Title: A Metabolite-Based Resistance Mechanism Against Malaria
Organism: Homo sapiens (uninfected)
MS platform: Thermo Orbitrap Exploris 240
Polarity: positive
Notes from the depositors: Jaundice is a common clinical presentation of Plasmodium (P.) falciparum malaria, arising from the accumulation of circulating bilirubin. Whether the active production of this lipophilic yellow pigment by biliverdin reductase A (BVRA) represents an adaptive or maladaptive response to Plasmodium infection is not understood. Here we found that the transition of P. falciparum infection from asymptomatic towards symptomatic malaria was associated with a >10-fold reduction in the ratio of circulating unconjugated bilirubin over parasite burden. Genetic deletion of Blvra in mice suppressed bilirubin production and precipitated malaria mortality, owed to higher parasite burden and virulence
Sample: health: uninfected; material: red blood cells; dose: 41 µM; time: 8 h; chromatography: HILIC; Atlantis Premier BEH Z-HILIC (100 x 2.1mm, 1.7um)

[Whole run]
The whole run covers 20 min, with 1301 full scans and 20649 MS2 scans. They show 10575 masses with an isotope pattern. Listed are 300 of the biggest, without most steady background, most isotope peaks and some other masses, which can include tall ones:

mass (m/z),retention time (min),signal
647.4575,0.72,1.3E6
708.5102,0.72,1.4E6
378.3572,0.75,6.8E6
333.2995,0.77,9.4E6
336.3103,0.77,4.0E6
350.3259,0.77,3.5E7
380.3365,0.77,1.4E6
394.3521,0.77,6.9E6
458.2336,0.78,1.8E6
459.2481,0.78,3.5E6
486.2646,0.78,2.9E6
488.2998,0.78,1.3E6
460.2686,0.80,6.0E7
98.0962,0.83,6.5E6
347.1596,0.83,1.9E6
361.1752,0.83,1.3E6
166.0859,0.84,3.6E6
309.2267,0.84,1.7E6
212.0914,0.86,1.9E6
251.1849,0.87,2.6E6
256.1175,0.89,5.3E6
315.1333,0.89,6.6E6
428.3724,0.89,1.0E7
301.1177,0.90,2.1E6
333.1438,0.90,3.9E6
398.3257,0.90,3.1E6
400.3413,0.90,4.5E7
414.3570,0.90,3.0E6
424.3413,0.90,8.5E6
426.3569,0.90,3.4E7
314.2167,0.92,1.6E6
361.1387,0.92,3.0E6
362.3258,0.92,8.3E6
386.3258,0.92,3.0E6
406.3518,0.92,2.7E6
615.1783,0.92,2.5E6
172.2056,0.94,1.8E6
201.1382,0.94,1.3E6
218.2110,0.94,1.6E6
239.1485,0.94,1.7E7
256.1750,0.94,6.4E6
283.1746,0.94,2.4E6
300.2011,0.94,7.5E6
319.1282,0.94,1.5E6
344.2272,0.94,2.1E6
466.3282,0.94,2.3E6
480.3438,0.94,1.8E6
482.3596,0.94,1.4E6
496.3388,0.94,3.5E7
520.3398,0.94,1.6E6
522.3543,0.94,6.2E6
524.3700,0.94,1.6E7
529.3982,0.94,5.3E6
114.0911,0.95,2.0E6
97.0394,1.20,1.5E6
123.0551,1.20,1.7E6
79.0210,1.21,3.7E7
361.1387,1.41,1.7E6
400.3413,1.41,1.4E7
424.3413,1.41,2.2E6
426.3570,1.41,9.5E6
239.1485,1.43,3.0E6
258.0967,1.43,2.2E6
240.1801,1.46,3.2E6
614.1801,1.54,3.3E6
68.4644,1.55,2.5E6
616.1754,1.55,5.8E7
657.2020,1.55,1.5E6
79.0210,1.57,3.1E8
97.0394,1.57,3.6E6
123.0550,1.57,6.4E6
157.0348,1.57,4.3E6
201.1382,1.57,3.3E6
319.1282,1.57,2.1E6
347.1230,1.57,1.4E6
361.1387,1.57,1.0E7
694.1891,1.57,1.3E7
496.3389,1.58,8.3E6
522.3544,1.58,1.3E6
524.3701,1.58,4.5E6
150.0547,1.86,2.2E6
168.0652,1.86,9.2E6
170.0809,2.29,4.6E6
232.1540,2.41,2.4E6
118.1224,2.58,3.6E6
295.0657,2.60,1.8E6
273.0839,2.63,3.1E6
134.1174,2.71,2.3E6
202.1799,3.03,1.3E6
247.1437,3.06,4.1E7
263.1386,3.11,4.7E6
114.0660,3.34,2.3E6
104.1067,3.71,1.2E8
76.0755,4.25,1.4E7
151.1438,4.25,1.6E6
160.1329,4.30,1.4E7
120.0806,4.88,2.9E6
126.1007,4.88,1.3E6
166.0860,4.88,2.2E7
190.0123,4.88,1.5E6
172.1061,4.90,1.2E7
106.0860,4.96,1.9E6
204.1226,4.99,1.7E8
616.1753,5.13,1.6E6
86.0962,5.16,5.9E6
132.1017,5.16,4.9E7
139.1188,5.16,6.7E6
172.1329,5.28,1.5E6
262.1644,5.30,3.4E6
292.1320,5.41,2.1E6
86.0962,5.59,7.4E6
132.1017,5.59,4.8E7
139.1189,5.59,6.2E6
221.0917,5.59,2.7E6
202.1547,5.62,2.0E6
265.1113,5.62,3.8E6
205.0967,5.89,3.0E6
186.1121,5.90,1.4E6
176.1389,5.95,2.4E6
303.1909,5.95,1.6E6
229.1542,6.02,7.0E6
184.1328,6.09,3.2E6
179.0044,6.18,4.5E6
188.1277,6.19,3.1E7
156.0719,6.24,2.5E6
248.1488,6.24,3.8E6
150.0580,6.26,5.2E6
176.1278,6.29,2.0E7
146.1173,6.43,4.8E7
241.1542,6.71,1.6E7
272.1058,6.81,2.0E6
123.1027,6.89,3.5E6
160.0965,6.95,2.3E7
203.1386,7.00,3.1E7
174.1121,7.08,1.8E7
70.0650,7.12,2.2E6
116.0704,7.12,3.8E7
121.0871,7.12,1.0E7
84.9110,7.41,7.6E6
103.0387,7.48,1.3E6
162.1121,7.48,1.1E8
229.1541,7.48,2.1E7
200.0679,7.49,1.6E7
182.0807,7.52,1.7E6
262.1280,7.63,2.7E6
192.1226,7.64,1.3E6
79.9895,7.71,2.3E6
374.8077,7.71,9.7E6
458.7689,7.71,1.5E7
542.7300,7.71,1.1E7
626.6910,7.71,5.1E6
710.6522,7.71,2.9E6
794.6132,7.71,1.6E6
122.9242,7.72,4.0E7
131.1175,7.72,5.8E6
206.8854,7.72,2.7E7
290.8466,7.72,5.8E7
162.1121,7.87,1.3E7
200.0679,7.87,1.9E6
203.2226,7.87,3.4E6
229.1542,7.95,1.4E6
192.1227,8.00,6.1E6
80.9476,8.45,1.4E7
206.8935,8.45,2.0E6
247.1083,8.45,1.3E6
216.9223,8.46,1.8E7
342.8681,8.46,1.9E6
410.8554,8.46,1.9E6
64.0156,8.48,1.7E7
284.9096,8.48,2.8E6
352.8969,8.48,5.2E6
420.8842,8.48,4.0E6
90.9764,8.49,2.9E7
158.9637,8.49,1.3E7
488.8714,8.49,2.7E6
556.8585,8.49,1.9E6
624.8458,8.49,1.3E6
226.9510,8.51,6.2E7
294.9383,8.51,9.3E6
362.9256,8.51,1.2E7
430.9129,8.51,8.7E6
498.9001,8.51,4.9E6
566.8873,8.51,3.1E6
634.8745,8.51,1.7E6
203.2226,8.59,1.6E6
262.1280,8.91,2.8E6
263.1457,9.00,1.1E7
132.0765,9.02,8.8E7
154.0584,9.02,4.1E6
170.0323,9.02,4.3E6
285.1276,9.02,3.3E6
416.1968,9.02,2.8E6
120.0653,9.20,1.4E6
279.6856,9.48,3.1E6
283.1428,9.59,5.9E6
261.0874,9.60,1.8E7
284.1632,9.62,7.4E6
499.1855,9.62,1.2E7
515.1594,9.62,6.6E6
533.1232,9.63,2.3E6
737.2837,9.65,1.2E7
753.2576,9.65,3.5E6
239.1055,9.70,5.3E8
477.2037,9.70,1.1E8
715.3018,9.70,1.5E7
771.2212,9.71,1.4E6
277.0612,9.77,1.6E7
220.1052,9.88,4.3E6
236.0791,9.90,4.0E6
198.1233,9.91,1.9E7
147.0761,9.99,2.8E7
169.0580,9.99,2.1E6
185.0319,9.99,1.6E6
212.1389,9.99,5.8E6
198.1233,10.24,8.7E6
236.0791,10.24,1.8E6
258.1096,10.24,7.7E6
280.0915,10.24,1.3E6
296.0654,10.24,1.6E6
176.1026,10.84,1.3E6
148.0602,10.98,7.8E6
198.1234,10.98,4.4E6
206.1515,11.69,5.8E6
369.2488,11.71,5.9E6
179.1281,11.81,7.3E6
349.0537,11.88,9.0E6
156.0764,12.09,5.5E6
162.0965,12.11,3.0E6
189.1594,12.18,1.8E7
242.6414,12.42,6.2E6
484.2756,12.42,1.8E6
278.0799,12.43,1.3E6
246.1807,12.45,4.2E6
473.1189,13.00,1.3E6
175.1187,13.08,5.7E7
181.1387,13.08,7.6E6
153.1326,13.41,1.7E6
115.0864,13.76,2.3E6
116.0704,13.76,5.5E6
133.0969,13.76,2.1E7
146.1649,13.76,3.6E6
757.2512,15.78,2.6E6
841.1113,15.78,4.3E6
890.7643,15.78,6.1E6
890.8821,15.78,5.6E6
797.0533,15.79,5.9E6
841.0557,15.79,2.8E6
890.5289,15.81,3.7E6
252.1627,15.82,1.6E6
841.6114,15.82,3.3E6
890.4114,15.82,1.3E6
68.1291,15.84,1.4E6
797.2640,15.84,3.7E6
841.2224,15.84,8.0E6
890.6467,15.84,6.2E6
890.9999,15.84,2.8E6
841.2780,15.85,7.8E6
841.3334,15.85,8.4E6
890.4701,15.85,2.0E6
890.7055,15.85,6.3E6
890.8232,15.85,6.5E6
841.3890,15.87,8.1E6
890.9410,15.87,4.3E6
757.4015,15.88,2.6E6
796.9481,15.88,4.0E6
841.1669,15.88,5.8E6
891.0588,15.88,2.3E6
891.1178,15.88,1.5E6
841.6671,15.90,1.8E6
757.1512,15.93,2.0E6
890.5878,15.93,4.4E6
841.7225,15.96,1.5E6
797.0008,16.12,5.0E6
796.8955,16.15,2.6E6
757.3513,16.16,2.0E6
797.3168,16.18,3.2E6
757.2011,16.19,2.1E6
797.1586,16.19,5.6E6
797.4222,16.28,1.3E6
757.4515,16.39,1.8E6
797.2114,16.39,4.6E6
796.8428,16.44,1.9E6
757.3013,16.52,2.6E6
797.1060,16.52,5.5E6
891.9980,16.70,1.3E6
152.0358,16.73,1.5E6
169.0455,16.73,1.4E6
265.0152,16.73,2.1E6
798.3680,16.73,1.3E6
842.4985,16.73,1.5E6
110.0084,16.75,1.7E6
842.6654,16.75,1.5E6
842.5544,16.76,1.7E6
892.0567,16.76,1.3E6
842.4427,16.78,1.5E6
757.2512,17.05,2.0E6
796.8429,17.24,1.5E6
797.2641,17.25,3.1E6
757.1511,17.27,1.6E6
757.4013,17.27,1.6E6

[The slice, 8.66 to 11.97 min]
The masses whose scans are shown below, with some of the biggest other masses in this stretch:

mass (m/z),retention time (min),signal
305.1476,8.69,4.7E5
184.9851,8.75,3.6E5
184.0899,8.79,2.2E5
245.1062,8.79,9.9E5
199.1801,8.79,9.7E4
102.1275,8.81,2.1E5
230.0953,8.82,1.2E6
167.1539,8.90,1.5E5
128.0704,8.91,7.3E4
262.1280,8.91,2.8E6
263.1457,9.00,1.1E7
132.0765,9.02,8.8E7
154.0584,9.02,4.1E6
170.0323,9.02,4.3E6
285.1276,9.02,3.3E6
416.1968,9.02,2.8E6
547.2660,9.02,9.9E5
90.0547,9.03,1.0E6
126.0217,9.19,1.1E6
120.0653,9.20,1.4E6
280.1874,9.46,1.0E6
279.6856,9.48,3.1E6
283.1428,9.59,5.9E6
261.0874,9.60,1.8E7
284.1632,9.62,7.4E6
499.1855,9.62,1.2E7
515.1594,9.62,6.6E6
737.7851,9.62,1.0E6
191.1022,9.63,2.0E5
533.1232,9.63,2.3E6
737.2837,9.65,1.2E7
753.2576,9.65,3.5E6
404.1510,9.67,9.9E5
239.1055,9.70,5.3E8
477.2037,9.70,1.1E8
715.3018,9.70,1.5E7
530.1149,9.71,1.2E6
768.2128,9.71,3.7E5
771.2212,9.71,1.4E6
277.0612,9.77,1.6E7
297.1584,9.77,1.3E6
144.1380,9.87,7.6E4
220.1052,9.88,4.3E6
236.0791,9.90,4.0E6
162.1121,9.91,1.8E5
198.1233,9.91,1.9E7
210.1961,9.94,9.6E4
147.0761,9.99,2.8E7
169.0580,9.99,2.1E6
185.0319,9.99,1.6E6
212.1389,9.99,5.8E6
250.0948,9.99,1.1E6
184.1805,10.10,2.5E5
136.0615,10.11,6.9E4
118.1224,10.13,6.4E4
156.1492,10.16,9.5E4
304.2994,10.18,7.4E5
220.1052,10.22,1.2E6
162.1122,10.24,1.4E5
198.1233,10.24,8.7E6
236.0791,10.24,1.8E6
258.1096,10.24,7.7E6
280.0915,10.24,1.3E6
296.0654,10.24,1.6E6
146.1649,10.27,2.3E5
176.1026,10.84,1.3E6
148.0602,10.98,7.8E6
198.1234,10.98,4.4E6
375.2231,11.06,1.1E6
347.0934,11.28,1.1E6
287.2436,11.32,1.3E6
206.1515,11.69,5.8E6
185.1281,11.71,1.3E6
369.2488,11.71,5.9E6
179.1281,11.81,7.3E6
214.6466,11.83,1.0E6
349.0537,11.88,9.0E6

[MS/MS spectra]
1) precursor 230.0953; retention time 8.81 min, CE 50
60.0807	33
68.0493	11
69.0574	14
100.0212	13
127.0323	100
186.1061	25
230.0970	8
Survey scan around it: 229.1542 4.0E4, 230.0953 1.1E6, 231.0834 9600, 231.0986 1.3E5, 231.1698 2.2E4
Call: C9H15N3O2S, seen as [M+H]+. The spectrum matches Ergothioneine, C[N+](C)(C)C(Cc1c[nH]c(=S)[nH]1)C(=O)[O-] (MSI level 2). Compound class: Organic acids and derivatives > Carboxylic acids and derivatives.
Peaks: 230.0970 C9H16N3O2S+ precursor | 186.1061 C8H16N3S+ | 127.0323 C5H7N2S+ | 100.0212 C4H6NS+ | 68.0493 C4H6N+ | 60.0807 C3H10N+ protonated trimethylamine

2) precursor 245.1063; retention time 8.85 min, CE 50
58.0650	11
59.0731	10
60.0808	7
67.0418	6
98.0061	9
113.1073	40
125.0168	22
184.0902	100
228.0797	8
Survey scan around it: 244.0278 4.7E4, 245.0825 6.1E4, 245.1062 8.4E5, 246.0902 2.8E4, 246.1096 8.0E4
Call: Ion formula C9H17N4O2S+; adduct and structure open.
Peaks: 228.0797 C9H14N3O2S+ | 184.0902 C8H14N3S+ | 125.0168 C5H5N2S+ | 113.1073 C6H13N2+ | 98.0061 C4H4NS+ | 60.0808 C3H10N+ | 58.0650 C3H8N+

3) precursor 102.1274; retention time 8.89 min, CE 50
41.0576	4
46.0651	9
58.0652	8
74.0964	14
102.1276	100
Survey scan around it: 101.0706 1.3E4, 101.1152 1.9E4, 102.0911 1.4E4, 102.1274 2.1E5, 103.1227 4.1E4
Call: [M+H]+ of C6H15N, probably Triethylamine, CCN(CC)CC. Class: Organonitrogen compounds.
Chance of each structure for C6H15N [M+H]+: 71% Triethylamine, CCN(CC)CC | 29% other
Peaks: 102.1276 C6H16N+ precursor | 74.0964 C4H12N+ | 58.0652 C3H8N+ | 46.0651 C2H8N+

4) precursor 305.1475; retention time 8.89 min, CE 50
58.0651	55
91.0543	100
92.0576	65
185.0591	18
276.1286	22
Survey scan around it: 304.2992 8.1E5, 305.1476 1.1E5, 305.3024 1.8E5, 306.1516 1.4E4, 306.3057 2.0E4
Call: Small ions: 91.0543 C7H7+, 58.0651 C3H8N+. Commonly read as 91.0543 (benzyl or tropylium), though other structures fit. The spectrum may be mixed.

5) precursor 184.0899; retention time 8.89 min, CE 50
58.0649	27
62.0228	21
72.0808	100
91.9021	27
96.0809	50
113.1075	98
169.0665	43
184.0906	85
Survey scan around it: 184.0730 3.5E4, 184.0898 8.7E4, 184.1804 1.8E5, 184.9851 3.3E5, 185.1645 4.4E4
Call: Appears at about the same time as scan 2, which has this ion among its fragments, so it may be a piece broken off in the ion source. Without that clue: Ranked ion formulas (unconfirmed): C8H14N3S+ 0.87. If right, neutral C8H13N3S, [M+H]+. If C8H14N3S+: assigned product ions: 113.1075 C6H13N2+, 96.0809 C6H10N+, 72.0808 C4H10N+, 58.0649 C3H8N+. The spectrum may be mixed.

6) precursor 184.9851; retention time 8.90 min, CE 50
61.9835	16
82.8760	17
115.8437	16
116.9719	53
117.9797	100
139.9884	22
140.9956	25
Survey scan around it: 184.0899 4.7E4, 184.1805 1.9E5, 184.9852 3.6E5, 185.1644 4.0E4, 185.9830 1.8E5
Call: Likely inorganic or metal-containing ion.

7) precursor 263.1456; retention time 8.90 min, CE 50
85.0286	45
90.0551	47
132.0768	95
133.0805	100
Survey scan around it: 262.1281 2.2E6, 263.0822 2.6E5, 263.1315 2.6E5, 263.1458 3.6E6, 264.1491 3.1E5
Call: Ion formula C8H19N6O4+; adduct and structure open. Class: Carboxylic acids and derivatives. This ion alone may not settle the call.
Peaks: 132.0768 C4H10N3O2+ | 90.0551 C3H8NO2+ | 85.0286 C4H5O2+

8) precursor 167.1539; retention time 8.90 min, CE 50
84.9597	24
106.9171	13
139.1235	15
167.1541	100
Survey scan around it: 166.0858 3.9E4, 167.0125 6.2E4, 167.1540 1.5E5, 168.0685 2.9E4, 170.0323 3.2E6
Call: Ion formula C10H19N2+; adduct and structure open. A better scan would help confirm this.

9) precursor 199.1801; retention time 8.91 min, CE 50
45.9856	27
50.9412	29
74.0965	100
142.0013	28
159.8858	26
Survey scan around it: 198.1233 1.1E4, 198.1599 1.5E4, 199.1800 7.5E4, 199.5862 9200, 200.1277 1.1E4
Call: Best ion formula, uncertain: C11H23N2O+. Much of the strong signal is not assigned to this ion.

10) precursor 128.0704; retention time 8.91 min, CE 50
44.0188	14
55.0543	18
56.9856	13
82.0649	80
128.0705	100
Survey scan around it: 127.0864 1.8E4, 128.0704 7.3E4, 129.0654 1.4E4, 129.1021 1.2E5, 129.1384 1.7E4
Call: Ion C6H10NO2+, likely [M+H]+ of C6H9NO2; structure open.
Chance of each structure for C6H9NO2 [M+H]+: 28% 4-Methylene-proline, C=C1CNC(C(=O)O)C1 | 9% 2,3,4,5-tetrahydropyridine-2-carboxylic acid, O=C(O)C1CCCC=N1 | 8% [(2R)-4-methylidenepyrrolidin-2-yl] formate, C=C1CNC(OC=O)C1 | 55% other
Peaks: 128.0705 C6H10NO2+ precursor | 82.0649 C5H8N+ | 55.0543 C4H7+

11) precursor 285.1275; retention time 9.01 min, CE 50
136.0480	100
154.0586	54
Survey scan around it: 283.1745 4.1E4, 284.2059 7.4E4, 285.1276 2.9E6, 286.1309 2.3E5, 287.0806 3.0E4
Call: Elutes with scan 7, and together they fit one molecule, C8H18N6O4, as [M+H]+ there and [M+Na]+ here. Going by this scan only: Tentatively Creatine, CN(CC(=O)O)C(=N)N (C4H9N3O2, [2M+Na]+). Class: Carboxylic acids and derivatives. This ion alone may not settle the call.
Peaks: 154.0586 C4H9N3NaO2+ | 136.0480 C4H7N3NaO+

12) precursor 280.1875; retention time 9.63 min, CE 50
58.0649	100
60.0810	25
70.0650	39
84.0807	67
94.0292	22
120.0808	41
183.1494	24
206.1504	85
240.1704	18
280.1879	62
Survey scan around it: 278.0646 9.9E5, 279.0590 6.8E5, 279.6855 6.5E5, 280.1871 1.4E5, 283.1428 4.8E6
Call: Small ions: 84.0807 C5H10N+, 70.0650 C4H8N+, 60.0810 C3H10N+, 58.0649 C3H8N+. Commonly read as 84.0807 (lysine or pipecolate immonium), 70.0650 (proline immonium), though other structures fit.

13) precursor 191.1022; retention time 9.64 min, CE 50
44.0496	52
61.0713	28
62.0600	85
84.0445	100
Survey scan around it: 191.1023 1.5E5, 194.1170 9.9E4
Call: Ion C7H15N2O4+, likely [M+H]+ of C7H14N2O4; structure open. Class: Carboxylic acids and derivatives.
Chance of each structure for C7H14N2O4 [M+H]+: 21% 2-amino-5-(2-aminoethoxy)-5-oxopentanoic acid, NCCOC(=O)CCC(N)C(=O)O | 11% 4-amino-5-(2-aminoethoxy)-5-oxopentanoic acid, NCCOC(=O)C(N)CCC(=O)O | 11% n5-(2-hydroxyethyl)-l-glutamine, NC(CCC(=O)NCCO)C(=O)O | 57% other
Peaks: 84.0445 C4H6NO+ | 62.0600 C2H8NO+ | 44.0496 C2H6N+

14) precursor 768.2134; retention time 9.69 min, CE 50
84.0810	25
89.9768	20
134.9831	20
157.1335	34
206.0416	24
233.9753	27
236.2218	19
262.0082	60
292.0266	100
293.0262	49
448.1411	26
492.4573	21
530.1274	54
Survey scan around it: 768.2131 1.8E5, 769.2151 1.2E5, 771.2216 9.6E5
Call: Small ions: 157.1335 C8H17N2O+, 84.0810 C5H10N+. Commonly read as 84.0810 (lysine or pipecolate immonium), though other structures fit.

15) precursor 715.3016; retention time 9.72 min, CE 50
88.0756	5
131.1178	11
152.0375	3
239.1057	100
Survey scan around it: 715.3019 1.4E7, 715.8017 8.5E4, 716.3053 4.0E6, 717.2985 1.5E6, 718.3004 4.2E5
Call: Small ions: 131.1178 C6H15N2O+, 88.0756 C4H10NO+.

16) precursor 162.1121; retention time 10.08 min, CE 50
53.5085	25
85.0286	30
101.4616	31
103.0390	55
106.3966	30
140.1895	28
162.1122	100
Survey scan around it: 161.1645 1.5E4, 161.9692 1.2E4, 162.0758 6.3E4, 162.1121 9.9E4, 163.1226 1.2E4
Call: Ion formula C7H16NO3+; adduct and structure open. A better scan would help confirm this.

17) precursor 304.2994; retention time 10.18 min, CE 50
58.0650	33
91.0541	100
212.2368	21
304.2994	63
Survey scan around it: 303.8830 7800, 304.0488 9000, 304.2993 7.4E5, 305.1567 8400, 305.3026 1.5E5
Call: Ion formula C21H38N+; adduct and structure open. Class: Benzene and substituted derivatives.
Peaks: 304.2994 C21H38N+ precursor | 212.2368 C14H30N+ | 91.0541 C7H7+ | 58.0650 C3H8N+

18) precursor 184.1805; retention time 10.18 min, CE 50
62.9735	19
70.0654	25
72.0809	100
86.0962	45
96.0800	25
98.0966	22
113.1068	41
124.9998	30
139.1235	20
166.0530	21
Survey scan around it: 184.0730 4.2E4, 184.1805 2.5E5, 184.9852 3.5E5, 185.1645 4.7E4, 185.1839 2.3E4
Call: Ion formula C10H22N3+; adduct and structure open.
Peaks: 139.1235 C8H15N2+ | 113.1068 C6H13N2+ | 98.0966 C6H12N+ | 96.0800 C6H10N+ | 86.0962 C5H12N+ | 72.0809 C4H10N+ | 70.0654 C4H8N+

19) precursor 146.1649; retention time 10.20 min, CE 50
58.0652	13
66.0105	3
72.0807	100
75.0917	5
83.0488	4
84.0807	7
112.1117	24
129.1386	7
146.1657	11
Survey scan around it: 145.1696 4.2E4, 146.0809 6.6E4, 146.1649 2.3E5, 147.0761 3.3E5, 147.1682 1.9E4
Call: spermidine, C7H19N3, [M+H]+, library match (level 2). SMILES NCCCCNCCCN. Belongs to Organic nitrogen compounds / Organonitrogen compounds.
Peaks: 146.1657 C7H20N3+ precursor | 129.1386 C7H17N2+ | 75.0917 C3H11N2+ | 72.0807 C4H10N+ (*CCCCN) | 58.0652 C3H8N+

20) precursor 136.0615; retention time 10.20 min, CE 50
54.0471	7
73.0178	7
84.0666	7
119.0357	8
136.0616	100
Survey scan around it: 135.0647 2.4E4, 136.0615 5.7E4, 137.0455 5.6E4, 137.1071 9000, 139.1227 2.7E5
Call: Ion formula C5H6N5+; adduct and structure open.
Peaks: 136.0616 C5H6N5+ precursor | 119.0357 C5H3N4+

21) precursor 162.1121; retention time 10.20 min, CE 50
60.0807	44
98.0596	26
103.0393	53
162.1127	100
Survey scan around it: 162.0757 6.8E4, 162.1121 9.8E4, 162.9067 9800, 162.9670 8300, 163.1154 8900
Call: Ion formula C7H16NO3+; adduct and structure open.
Peaks: 162.1127 C7H16NO3+ precursor | 103.0393 C4H7O3+ | 98.0596 C5H8NO+ | 60.0807 C3H10N+

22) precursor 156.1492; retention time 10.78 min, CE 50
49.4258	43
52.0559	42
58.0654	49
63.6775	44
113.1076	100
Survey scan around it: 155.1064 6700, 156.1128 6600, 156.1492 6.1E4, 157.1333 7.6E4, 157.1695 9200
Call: Ion C8H18N3+, likely [M+H]+ of C8H17N3; structure open.
Chance of each structure for C8H17N3 [M+H]+: 41% 1-Ethyl-3-(3-dimethylaminopropyl)carbodiimide, CCN=C=NCCCN(C)C | 59% other
Peaks: 113.1076 C6H13N2+ | 58.0654 C3H8N+

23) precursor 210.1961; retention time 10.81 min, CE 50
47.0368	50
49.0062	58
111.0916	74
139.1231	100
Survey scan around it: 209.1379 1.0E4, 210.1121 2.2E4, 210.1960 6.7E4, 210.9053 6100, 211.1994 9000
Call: Ion formula C12H24N3+; adduct and structure open.
Peaks: 139.1231 C8H15N2+ | 111.0916 C6H11N2+

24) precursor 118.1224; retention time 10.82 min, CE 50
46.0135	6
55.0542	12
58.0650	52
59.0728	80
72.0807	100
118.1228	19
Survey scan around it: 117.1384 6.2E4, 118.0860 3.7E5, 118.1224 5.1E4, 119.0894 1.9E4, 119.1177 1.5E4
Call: Ion formula C6H16NO+; adduct and structure open. Class: Organonitrogen compounds.
Chance of each structure for C6H16NO [M]+: 10% 2-methylcholine, CC(O)C[N+](C)(C)C | 90% other
Peaks: 118.1228 C6H16NO+ precursor | 72.0807 C4H10N+ | 58.0650 C3H8N+ | 55.0542 C4H7+

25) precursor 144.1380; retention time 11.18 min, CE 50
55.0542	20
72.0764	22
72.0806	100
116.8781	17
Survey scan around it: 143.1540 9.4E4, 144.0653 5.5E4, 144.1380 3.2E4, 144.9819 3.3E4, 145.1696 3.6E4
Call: Ion C8H18NO+, likely [M+H]+ of C8H17NO; structure open. The spectrum may be mixed.
Peaks: 72.0806 C4H10N+ | 55.0542 C4H7+

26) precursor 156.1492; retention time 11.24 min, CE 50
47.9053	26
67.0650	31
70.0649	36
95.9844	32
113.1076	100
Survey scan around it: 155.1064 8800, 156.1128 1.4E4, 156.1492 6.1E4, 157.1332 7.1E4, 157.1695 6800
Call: Ion C8H18N3+, likely [M+H]+ of C8H17N3; structure open.
Chance of each structure for C8H17N3 [M+H]+: 28% 1-[2-(aziridin-1-yl)ethyl]piperazine, C1CN(CCN2CC2)CCN1 | 72% other
Peaks: 113.1076 C6H13N2+ | 70.0649 C4H8N+

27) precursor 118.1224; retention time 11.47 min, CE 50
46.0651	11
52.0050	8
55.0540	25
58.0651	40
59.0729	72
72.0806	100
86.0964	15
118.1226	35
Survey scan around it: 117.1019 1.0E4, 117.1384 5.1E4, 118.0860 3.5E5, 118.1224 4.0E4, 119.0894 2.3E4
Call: Ion formula C6H16NO+; adduct and structure open. Class: Organonitrogen compounds.
Chance of each structure for C6H16NO [M]+: 10% 2-methylcholine, CC(O)C[N+](C)(C)C | 90% other
Peaks: 118.1226 C6H16NO+ precursor | 86.0964 C5H12N+ | 72.0806 C4H10N+ | 58.0651 C3H8N+ | 55.0540 C4H7+ | 46.0651 C2H8N+

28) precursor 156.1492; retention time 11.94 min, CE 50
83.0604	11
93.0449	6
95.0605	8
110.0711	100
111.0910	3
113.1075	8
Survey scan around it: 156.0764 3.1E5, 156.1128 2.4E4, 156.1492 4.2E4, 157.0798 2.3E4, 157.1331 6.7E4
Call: Best ion formula, uncertain: C8H18N3+. Much of the strong signal is not assigned to this ion. The spectrum may be mixed.

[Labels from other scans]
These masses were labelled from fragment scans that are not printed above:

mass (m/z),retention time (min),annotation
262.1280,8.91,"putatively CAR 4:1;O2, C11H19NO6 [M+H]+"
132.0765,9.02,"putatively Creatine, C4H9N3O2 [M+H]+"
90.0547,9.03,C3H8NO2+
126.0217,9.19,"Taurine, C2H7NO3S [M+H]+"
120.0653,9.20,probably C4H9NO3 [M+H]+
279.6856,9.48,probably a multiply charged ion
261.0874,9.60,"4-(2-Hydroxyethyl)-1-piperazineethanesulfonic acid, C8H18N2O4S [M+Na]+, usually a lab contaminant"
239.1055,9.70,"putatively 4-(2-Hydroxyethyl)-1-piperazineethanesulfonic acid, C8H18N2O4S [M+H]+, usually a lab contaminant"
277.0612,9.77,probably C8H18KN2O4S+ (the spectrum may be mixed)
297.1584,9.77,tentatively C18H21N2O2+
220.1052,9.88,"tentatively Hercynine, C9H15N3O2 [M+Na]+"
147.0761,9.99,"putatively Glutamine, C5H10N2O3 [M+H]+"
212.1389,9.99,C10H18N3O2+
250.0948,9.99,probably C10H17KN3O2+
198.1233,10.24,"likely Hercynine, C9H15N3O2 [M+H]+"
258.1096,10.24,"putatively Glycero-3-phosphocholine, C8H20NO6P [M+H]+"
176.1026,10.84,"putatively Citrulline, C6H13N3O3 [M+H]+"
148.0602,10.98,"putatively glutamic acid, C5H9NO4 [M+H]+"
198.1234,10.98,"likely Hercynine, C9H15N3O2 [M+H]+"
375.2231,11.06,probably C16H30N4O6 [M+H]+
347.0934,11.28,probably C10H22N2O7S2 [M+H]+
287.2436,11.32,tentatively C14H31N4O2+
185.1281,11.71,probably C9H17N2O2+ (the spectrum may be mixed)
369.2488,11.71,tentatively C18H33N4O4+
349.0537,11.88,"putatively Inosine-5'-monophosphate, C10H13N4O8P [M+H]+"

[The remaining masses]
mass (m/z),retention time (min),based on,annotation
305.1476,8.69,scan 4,not assigned
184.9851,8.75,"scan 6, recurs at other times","probably an inorganic or metal-containing ion (perhaps background, or a peak's tail)"
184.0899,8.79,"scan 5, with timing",probably an in-source fragment of the molecule that gives 245.1062 (C9H17N4O2S+)
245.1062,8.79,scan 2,C9H17N4O2S+
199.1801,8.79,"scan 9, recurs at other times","tentatively C11H23N2O+ (the spectrum may be mixed) (perhaps background, or a peak's tail)"
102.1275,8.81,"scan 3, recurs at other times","likely Triethylamine, C6H15N [M+H]+, usually a lab contaminant (perhaps background, or a peak's tail)"
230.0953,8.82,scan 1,"putatively Ergothioneine, C9H15N3O2S [M+H]+"
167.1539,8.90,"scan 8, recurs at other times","probably C10H19N2+ (perhaps background, or a peak's tail)"
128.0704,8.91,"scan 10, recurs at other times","probably C6H9NO2 [M+H]+ (perhaps background, or a peak's tail)"
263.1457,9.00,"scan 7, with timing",probably [2M+H]+ of the molecule that gives 132.0765 (putatively Creatine)
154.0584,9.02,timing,probably [M+Na]+ of the molecule that gives 132.0765 (putatively Creatine)
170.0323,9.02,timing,probably [M+K]+ of the molecule that gives 132.0765 (putatively Creatine)
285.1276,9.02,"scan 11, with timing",probably [2M+Na]+ of the molecule that gives 132.0765 (putatively Creatine)
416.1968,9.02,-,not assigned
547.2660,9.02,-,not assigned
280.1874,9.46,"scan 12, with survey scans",probably an isotope peak of 279.6856
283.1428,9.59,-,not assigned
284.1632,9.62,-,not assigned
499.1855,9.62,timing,"probably [2M+Na]+ of the molecule that gives 261.0874 (C8H18N2O4S), usually a lab contaminant"
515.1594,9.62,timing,"probably [2M+K]+ of the molecule that gives 261.0874 (C8H18N2O4S), usually a lab contaminant"
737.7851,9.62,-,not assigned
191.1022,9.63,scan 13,probably C7H14N2O4 [M+H]+
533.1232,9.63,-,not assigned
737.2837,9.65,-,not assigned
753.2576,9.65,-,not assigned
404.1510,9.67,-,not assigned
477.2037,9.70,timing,"probably [2M+H]+ of the molecule that gives 239.1055 (C8H18N2O4S), usually a lab contaminant"
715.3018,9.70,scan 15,not assigned
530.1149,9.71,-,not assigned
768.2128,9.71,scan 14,not assigned
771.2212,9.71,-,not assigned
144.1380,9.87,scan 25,probably C8H17NO [M+H]+ (the spectrum may be mixed)
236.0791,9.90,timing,probably [M+K]+ of the molecule that gives 220.1052 (tentatively Hercynine)
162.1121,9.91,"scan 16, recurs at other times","probably C7H16NO3+ (perhaps background, or a peak's tail)"
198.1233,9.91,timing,probably [M+H]+ of the molecule that gives 220.1052 (tentatively Hercynine)
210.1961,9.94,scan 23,C12H24N3+
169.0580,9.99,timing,probably [M+Na]+ of the molecule that gives 147.0761 (putatively Glutamine)
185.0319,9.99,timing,probably [M+K]+ of the molecule that gives 147.0761 (putatively Glutamine)
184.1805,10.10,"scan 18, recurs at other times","C10H22N3+ (perhaps background, or a peak's tail)"
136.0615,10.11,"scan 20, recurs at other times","C5H6N5+ (perhaps background, or a peak's tail)"
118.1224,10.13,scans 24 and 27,C6H16NO+
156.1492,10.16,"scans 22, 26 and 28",probably C8H17N3 [M+H]+
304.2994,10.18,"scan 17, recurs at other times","C21H38N+ (perhaps background, or a peak's tail)"
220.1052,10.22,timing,probably [M+Na]+ of the molecule that gives 198.1233 (likely Hercynine)
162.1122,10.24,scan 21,C7H16NO3+
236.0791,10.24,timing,probably [M+K]+ of the molecule that gives 198.1233 (likely Hercynine)
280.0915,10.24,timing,probably [M+Na]+ of the molecule that gives 258.1096 (putatively Glycero-3-phosphocholine)
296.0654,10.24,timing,probably [M+K]+ of the molecule that gives 258.1096 (putatively Glycero-3-phosphocholine)
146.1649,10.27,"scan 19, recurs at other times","putatively spermidine, C7H19N3 [M+H]+ (perhaps background, or a peak's tail)"
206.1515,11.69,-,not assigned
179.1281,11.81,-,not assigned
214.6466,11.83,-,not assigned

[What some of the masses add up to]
- At 9.02 min, 5 masses probably come from one molecule, putatively Creatine (C4H9N3O2): 132.0765 [M+H]+, 154.0584 [M+Na]+, 170.0323 [M+K]+, 263.1457 [2M+H]+ and 285.1276 [2M+Na]+.
- At 9.60 min, 3 masses probably come from one molecule, 4-(2-Hydroxyethyl)-1-piperazineethanesulfonic acid (C8H18N2O4S), usually a lab contaminant: 261.0874 [M+Na]+, 499.1855 [2M+Na]+ and 515.1594 [2M+K]+.
- At 9.70 min, 2 masses probably come from one molecule, putatively 4-(2-Hydroxyethyl)-1-piperazineethanesulfonic acid (C8H18N2O4S), usually a lab contaminant: 239.1055 [M+H]+ and 477.2037 [2M+H]+.
- At 9.88 min, 3 masses probably come from one molecule, tentatively Hercynine (C9H15N3O2): 220.1052 [M+Na]+, 198.1233 [M+H]+ and 236.0791 [M+K]+.
- At 9.99 min, 3 masses probably come from one molecule, putatively Glutamine (C5H10N2O3): 147.0761 [M+H]+, 169.0580 [M+Na]+ and 185.0319 [M+K]+.
- At 10.24 min, 3 masses probably come from one molecule, likely Hercynine (C9H15N3O2): 198.1233 [M+H]+, 220.1052 [M+Na]+ and 236.0791 [M+K]+.
- At 10.24 min, 3 masses probably come from one molecule, putatively Glycero-3-phosphocholine (C8H20NO6P): 258.1096 [M+H]+, 280.0915 [M+Na]+ and 296.0654 [M+K]+.